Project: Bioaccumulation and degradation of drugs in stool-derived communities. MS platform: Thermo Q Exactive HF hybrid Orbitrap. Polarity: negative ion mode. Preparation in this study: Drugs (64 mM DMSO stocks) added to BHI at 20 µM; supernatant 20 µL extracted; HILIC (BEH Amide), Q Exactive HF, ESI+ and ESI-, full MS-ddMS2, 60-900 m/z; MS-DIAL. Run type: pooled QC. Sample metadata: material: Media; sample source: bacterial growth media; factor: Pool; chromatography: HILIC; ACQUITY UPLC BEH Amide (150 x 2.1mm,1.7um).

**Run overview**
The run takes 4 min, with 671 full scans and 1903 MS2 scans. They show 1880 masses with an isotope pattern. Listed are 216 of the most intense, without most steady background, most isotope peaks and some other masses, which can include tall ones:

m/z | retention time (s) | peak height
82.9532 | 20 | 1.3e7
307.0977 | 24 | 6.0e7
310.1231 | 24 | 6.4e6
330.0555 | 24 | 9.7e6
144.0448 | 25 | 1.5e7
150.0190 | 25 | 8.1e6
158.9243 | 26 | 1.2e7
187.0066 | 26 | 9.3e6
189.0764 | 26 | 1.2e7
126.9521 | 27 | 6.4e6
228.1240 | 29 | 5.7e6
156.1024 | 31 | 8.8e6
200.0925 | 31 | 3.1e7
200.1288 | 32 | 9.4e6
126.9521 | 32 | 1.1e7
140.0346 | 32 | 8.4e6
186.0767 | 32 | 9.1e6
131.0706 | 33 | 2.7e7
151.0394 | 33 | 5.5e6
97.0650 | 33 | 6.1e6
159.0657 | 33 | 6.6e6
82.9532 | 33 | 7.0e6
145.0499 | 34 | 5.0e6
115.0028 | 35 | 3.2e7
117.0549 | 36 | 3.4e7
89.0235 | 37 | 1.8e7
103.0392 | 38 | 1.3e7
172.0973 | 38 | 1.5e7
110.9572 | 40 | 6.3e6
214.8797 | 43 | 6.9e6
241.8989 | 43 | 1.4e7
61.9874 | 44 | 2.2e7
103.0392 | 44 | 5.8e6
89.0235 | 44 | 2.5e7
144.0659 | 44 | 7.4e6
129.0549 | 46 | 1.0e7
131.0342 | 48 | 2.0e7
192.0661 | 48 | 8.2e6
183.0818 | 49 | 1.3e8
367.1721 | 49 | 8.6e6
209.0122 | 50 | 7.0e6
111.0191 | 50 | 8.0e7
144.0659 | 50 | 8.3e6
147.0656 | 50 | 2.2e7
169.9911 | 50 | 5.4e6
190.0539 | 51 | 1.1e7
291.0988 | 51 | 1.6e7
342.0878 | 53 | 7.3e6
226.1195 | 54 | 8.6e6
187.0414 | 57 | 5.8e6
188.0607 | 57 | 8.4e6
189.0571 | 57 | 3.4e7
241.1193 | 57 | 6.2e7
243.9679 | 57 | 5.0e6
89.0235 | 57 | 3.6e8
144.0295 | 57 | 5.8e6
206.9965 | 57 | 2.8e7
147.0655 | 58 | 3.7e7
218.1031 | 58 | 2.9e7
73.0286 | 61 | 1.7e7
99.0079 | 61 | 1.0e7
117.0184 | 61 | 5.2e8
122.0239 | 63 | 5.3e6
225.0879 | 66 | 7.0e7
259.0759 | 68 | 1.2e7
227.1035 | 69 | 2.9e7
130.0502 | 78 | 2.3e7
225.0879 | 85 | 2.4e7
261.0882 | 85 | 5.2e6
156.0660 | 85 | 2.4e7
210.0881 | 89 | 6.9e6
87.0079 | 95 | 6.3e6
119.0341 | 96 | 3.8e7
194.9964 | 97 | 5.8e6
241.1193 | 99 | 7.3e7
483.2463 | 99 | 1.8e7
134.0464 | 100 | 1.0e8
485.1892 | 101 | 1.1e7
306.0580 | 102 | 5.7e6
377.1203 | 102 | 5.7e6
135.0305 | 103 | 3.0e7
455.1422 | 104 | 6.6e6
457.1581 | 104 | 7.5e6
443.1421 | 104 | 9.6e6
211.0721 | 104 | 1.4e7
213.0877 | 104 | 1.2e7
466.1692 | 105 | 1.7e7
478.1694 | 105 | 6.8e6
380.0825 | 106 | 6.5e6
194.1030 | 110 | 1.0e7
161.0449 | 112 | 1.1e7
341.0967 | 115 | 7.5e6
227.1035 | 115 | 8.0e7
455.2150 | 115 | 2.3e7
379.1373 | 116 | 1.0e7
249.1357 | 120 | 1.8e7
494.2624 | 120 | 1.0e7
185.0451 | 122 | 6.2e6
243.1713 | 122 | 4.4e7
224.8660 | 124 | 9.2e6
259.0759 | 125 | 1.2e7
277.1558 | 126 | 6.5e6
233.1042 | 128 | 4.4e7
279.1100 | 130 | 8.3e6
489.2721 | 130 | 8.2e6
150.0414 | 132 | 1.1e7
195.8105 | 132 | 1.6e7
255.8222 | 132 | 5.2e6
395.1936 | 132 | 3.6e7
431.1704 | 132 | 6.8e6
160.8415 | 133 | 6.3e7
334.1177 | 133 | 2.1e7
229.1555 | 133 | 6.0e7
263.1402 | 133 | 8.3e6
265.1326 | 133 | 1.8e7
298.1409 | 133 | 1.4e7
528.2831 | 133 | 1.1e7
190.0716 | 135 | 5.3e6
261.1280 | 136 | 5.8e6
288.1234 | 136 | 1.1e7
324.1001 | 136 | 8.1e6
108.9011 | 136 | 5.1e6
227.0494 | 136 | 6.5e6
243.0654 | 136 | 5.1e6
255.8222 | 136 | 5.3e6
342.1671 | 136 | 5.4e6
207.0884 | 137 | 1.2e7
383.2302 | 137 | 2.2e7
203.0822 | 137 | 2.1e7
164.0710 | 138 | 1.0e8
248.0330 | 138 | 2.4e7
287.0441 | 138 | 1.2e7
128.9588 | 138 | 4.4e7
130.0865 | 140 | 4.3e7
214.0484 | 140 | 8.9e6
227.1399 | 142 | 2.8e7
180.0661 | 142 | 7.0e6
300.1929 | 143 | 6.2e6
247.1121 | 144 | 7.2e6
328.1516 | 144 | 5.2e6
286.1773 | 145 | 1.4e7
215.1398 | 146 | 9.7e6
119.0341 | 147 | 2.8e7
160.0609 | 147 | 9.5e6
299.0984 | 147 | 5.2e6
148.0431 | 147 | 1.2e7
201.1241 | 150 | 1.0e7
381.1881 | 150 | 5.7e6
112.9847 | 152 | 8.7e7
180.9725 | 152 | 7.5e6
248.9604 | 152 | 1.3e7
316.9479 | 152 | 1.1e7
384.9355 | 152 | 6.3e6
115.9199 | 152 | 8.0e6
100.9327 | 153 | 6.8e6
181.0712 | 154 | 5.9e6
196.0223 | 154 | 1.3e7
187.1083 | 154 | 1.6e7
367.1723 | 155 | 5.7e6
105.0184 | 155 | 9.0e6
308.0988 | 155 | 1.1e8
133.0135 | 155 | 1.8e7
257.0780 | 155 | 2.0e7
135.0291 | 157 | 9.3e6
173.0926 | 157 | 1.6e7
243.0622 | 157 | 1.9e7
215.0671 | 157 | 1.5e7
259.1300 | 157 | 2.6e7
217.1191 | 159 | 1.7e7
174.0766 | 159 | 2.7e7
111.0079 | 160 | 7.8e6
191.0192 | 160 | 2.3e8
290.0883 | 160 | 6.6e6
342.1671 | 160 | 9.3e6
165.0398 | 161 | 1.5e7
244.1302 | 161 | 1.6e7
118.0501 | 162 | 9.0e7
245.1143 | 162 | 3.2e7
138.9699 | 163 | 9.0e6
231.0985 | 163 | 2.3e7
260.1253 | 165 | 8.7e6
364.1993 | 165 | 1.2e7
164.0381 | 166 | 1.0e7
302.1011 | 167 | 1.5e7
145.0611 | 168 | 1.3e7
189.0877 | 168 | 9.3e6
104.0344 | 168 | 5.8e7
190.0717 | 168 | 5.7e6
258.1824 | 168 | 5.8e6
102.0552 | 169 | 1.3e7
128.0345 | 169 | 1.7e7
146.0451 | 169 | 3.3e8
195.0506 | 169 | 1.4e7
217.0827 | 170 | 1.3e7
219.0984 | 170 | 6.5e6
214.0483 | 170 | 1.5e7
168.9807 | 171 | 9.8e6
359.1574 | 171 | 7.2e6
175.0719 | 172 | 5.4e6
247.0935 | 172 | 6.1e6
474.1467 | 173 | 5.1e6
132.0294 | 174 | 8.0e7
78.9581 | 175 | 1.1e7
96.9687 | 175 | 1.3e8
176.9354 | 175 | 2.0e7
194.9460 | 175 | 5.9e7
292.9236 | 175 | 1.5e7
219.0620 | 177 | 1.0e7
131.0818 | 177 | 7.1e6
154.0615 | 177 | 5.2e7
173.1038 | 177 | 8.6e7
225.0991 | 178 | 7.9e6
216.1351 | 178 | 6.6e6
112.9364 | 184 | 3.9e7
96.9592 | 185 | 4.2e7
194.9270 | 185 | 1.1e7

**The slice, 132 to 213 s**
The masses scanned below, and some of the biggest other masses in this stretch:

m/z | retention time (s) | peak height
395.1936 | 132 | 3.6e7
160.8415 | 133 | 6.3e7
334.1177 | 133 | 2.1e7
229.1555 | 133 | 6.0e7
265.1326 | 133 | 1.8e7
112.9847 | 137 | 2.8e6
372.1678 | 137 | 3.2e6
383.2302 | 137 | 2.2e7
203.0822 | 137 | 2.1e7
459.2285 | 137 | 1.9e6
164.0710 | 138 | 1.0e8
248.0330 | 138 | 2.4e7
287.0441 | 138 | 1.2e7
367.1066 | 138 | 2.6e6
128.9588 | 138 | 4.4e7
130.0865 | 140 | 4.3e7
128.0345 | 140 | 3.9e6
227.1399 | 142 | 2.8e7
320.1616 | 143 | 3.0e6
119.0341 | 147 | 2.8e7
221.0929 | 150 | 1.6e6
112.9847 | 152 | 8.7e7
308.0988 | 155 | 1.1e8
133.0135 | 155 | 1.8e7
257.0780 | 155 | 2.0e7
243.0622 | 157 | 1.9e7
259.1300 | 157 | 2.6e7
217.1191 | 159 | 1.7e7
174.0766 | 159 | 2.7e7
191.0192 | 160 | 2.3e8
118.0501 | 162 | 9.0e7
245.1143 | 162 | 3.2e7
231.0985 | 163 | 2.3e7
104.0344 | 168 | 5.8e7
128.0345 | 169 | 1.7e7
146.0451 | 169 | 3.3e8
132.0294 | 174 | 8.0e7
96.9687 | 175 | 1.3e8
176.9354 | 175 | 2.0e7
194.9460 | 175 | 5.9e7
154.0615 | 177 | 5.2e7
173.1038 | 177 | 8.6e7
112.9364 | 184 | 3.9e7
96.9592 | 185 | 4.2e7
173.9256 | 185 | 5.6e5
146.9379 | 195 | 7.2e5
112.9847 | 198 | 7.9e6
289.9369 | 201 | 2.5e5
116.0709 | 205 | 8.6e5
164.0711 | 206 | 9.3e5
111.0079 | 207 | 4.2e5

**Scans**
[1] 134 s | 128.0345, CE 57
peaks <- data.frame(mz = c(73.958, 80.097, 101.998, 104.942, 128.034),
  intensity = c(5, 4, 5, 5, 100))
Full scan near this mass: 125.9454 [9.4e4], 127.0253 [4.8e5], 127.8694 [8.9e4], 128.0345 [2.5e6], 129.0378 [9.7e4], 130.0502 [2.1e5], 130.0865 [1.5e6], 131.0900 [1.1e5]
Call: Tentative composition C5H6NO3-.

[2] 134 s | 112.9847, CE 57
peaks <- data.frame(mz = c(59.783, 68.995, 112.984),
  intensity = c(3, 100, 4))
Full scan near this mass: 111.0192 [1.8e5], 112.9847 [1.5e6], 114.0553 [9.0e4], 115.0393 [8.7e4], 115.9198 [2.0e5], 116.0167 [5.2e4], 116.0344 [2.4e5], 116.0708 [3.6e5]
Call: [M-H]- of C2HF3O2, probably Trifluoroacetic acid, O=C(O)C(F)(F)F. A better scan would help confirm this.
Structure candidates for C2HF3O2 [M-H]-, most likely first: Trifluoroacetic acid, O=C(O)C(F)(F)F: 78%; other: 22%
Peak assignments: 112.984 C2F3O2- (precursor); 68.995 CF3- (CO2 lost)

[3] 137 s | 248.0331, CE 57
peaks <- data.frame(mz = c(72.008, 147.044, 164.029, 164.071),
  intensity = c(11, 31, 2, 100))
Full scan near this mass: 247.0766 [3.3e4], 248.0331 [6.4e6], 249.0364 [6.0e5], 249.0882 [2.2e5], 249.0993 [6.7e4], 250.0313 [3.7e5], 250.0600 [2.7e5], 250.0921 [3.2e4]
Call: Ranked ion formulas (unconfirmed): C9H11ClNO5-, score 0.19. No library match.

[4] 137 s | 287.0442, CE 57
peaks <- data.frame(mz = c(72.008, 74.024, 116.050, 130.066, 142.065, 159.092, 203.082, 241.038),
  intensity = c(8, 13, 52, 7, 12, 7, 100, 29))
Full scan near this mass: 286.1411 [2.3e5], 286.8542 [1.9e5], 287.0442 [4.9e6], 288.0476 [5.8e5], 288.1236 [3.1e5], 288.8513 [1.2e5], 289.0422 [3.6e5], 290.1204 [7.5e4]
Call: Losses from the precursor: CH2O2 to 241.038. Ranked ion formulas (unconfirmed): C11H12ClN2O5-, score 0.42. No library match.

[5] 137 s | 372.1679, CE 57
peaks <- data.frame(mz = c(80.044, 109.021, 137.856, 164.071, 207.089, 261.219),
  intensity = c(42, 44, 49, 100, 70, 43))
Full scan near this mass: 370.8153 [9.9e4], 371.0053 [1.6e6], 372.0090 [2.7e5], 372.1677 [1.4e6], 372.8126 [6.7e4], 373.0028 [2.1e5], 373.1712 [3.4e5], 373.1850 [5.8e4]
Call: Tentative composition C15H28ClN3NaO4-. This ion alone may not settle the call.
Peak assignments: 164.071 C9H10NO2-

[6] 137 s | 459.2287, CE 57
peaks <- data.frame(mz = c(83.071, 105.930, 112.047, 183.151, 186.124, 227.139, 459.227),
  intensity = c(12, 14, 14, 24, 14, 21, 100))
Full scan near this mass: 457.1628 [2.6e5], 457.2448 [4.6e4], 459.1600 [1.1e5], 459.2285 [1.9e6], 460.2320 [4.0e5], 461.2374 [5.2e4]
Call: Composition C20H35N4O6S-; not identified further. A better scan would help confirm this.

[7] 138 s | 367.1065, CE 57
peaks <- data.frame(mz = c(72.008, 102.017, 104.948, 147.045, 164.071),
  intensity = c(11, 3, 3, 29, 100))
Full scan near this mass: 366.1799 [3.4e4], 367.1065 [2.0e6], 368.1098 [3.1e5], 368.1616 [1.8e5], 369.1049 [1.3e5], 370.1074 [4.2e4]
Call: Ranked ion formulas (unconfirmed): C15H19N4O5S-, score 0.10. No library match.

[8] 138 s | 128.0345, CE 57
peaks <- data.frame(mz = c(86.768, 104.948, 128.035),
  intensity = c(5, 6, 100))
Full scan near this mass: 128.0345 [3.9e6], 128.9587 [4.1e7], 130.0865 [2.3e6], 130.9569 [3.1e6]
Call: Composition C5H6NO3-; not identified further. May be an in-source fragment.

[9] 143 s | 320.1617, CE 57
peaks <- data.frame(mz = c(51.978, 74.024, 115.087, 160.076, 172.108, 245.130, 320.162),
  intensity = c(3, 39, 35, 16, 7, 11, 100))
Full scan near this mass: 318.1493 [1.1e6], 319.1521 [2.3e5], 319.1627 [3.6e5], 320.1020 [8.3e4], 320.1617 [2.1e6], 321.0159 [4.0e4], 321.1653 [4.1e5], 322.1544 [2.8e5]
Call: Composition C16H22N3O4-; not identified further. Likely class: Polypeptides.
Peak assignments: 320.162 C16H22N3O4- (precursor); 245.130 C14H17N2O2- (C2H5NO2 lost); 172.108 C7H14N3O2-; 160.076 C10H10NO-; 115.087 C5H11N2O-; 74.024 C2H4NO2-

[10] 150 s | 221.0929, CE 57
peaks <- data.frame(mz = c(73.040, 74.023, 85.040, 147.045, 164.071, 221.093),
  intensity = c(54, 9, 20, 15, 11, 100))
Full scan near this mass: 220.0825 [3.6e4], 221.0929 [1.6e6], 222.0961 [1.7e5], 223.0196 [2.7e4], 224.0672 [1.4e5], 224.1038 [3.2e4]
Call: Composition C11H13N2O3-; not identified further.
Peak assignments: 221.093 C11H13N2O3- (precursor); 164.071 C9H10NO2- (C2H3NO lost); 147.045 C9H7O2- (C2H6N2O lost); 85.040 C3H5N2O-; 74.023 C2H4NO2-; 73.040 C2H5N2O-

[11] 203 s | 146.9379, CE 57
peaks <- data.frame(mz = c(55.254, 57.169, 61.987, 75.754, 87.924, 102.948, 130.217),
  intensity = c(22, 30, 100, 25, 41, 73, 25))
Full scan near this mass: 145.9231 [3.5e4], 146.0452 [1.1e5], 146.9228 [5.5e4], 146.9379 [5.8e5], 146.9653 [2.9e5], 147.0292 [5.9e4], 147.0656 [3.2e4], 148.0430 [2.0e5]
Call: Likely inorganic or metal-containing ion.

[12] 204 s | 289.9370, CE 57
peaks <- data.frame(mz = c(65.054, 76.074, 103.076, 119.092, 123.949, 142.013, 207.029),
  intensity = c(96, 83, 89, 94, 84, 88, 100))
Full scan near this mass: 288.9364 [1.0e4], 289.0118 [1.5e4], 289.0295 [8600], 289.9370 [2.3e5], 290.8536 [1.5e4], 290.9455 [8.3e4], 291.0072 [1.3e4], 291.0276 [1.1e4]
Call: Likely inorganic or metal-containing ion. A better scan would help confirm this.

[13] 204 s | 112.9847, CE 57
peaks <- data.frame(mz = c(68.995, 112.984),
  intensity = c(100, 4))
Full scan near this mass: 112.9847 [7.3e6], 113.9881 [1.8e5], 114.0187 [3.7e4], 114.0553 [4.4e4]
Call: [M-H]- of C2HF3O2, probably Trifluoroacetic acid, O=C(O)C(F)(F)F. A better scan would help confirm this.
Structure candidates for C2HF3O2 [M-H]-, most likely first: Trifluoroacetic acid, O=C(O)C(F)(F)F: 77%; other: 23%
Peak assignments: 112.984 C2F3O2- (precursor); 68.995 CF3- (CO2 lost)

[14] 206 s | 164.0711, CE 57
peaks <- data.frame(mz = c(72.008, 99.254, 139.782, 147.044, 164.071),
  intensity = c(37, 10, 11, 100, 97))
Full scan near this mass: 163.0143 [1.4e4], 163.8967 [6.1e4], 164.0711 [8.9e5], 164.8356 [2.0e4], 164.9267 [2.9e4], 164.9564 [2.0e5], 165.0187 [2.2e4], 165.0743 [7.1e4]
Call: [M-H]- of C9H11NO2: Phenylalanine, NC(Cc1ccccc1)C(=O)O.
Structure candidates for C9H11NO2 [M-H]-, most likely first: Phenylalanine, NC(Cc1ccccc1)C(=O)O: 97%; other: 3%
Peak assignments: 164.071 C9H10NO2- (precursor); 147.044 C9H7O2- (NH3 lost); 72.008 C2H2NO2- (C7H8 lost)

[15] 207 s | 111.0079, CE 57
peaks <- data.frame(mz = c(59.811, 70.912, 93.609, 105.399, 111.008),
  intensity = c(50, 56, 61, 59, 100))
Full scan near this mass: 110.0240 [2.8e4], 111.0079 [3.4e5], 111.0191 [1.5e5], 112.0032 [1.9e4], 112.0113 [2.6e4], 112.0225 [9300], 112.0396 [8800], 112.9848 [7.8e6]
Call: Tentative composition C5H3O3-. A better scan would help confirm this. Much of the strong signal is not assigned to this ion.

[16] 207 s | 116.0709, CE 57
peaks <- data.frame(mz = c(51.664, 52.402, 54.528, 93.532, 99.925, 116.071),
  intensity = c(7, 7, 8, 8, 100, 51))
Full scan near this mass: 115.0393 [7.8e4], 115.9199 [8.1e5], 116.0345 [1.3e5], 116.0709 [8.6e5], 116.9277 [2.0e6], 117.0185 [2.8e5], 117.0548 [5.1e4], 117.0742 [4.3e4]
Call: Tentative composition C5H10NO2-. A better scan would help confirm this. The spectrum may be mixed.

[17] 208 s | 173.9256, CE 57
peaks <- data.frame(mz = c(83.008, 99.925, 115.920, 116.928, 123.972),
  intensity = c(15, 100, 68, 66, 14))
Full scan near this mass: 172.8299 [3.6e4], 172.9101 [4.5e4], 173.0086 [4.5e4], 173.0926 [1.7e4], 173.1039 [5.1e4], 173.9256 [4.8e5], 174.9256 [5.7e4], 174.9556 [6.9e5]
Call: Likely metal adduct ion.

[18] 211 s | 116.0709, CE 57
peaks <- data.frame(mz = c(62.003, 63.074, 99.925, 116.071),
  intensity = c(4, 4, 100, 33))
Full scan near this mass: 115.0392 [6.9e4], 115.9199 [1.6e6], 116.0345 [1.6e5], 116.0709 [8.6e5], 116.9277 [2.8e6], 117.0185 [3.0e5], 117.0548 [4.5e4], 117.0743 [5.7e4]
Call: Tentative composition C5H10NO2-. A better scan would help confirm this. The spectrum may be mixed.

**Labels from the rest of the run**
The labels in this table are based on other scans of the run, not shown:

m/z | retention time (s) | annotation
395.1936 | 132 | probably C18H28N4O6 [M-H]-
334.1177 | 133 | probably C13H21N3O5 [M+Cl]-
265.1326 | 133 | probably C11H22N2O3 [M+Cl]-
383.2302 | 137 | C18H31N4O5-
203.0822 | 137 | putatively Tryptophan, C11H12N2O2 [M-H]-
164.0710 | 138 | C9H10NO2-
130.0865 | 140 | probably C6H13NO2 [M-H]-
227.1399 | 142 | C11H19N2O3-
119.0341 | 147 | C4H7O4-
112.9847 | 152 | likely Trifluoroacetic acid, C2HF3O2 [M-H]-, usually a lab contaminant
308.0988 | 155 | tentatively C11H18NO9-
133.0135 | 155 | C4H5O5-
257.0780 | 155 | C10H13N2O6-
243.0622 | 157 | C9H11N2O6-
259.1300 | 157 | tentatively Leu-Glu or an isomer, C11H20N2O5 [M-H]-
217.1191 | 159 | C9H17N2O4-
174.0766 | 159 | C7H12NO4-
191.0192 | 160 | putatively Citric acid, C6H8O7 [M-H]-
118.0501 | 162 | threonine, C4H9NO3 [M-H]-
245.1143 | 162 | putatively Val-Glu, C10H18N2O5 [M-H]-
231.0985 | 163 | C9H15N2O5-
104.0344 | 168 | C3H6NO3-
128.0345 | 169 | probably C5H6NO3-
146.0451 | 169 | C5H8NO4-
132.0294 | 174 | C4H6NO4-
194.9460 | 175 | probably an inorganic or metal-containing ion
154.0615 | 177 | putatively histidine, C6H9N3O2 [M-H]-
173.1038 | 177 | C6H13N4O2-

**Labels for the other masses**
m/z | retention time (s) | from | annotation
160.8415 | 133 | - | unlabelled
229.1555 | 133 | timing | probably [M-H]- of the molecule that gives 265.1326 (C11H22N2O3)
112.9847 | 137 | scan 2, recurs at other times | likely Trifluoroacetic acid, C2HF3O2 [M-H]-, usually a lab contaminant (perhaps background, or a peak's tail)
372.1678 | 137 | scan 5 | tentatively C15H28ClN3NaO4-
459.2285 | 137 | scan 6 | probably C20H35N4O6S-
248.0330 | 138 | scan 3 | unlabelled
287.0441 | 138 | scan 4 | unlabelled
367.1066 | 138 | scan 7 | unlabelled
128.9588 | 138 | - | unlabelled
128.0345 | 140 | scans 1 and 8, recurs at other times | tentatively C5H6NO3- (perhaps background, or a peak's tail)
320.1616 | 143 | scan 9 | C16H22N3O4-
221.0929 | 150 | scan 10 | C11H13N2O3-
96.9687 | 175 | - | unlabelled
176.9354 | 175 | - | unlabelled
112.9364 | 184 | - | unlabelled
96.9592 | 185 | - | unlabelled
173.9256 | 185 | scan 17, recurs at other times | probably a metal adduct ion (perhaps background, or a peak's tail)
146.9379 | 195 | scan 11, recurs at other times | probably an inorganic or metal-containing ion (perhaps background, or a peak's tail)
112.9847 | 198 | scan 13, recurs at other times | likely Trifluoroacetic acid, C2HF3O2 [M-H]-, usually a lab contaminant (perhaps background, or a peak's tail)
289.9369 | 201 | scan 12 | probably an inorganic or metal-containing ion
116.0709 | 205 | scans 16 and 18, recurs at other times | tentatively C5H10NO2- (the spectrum may be mixed) (perhaps background, or a peak's tail)
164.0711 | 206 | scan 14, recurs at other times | Phenylalanine, C9H11NO2 [M-H]- (perhaps background, or a peak's tail)
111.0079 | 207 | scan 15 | tentatively C5H3O3- (the spectrum may be mixed)

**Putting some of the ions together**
- At 133 s, 2 masses probably come from one molecule, C11H22N2O3: 265.1326 [M+Cl]- and 229.1555 [M-H]-.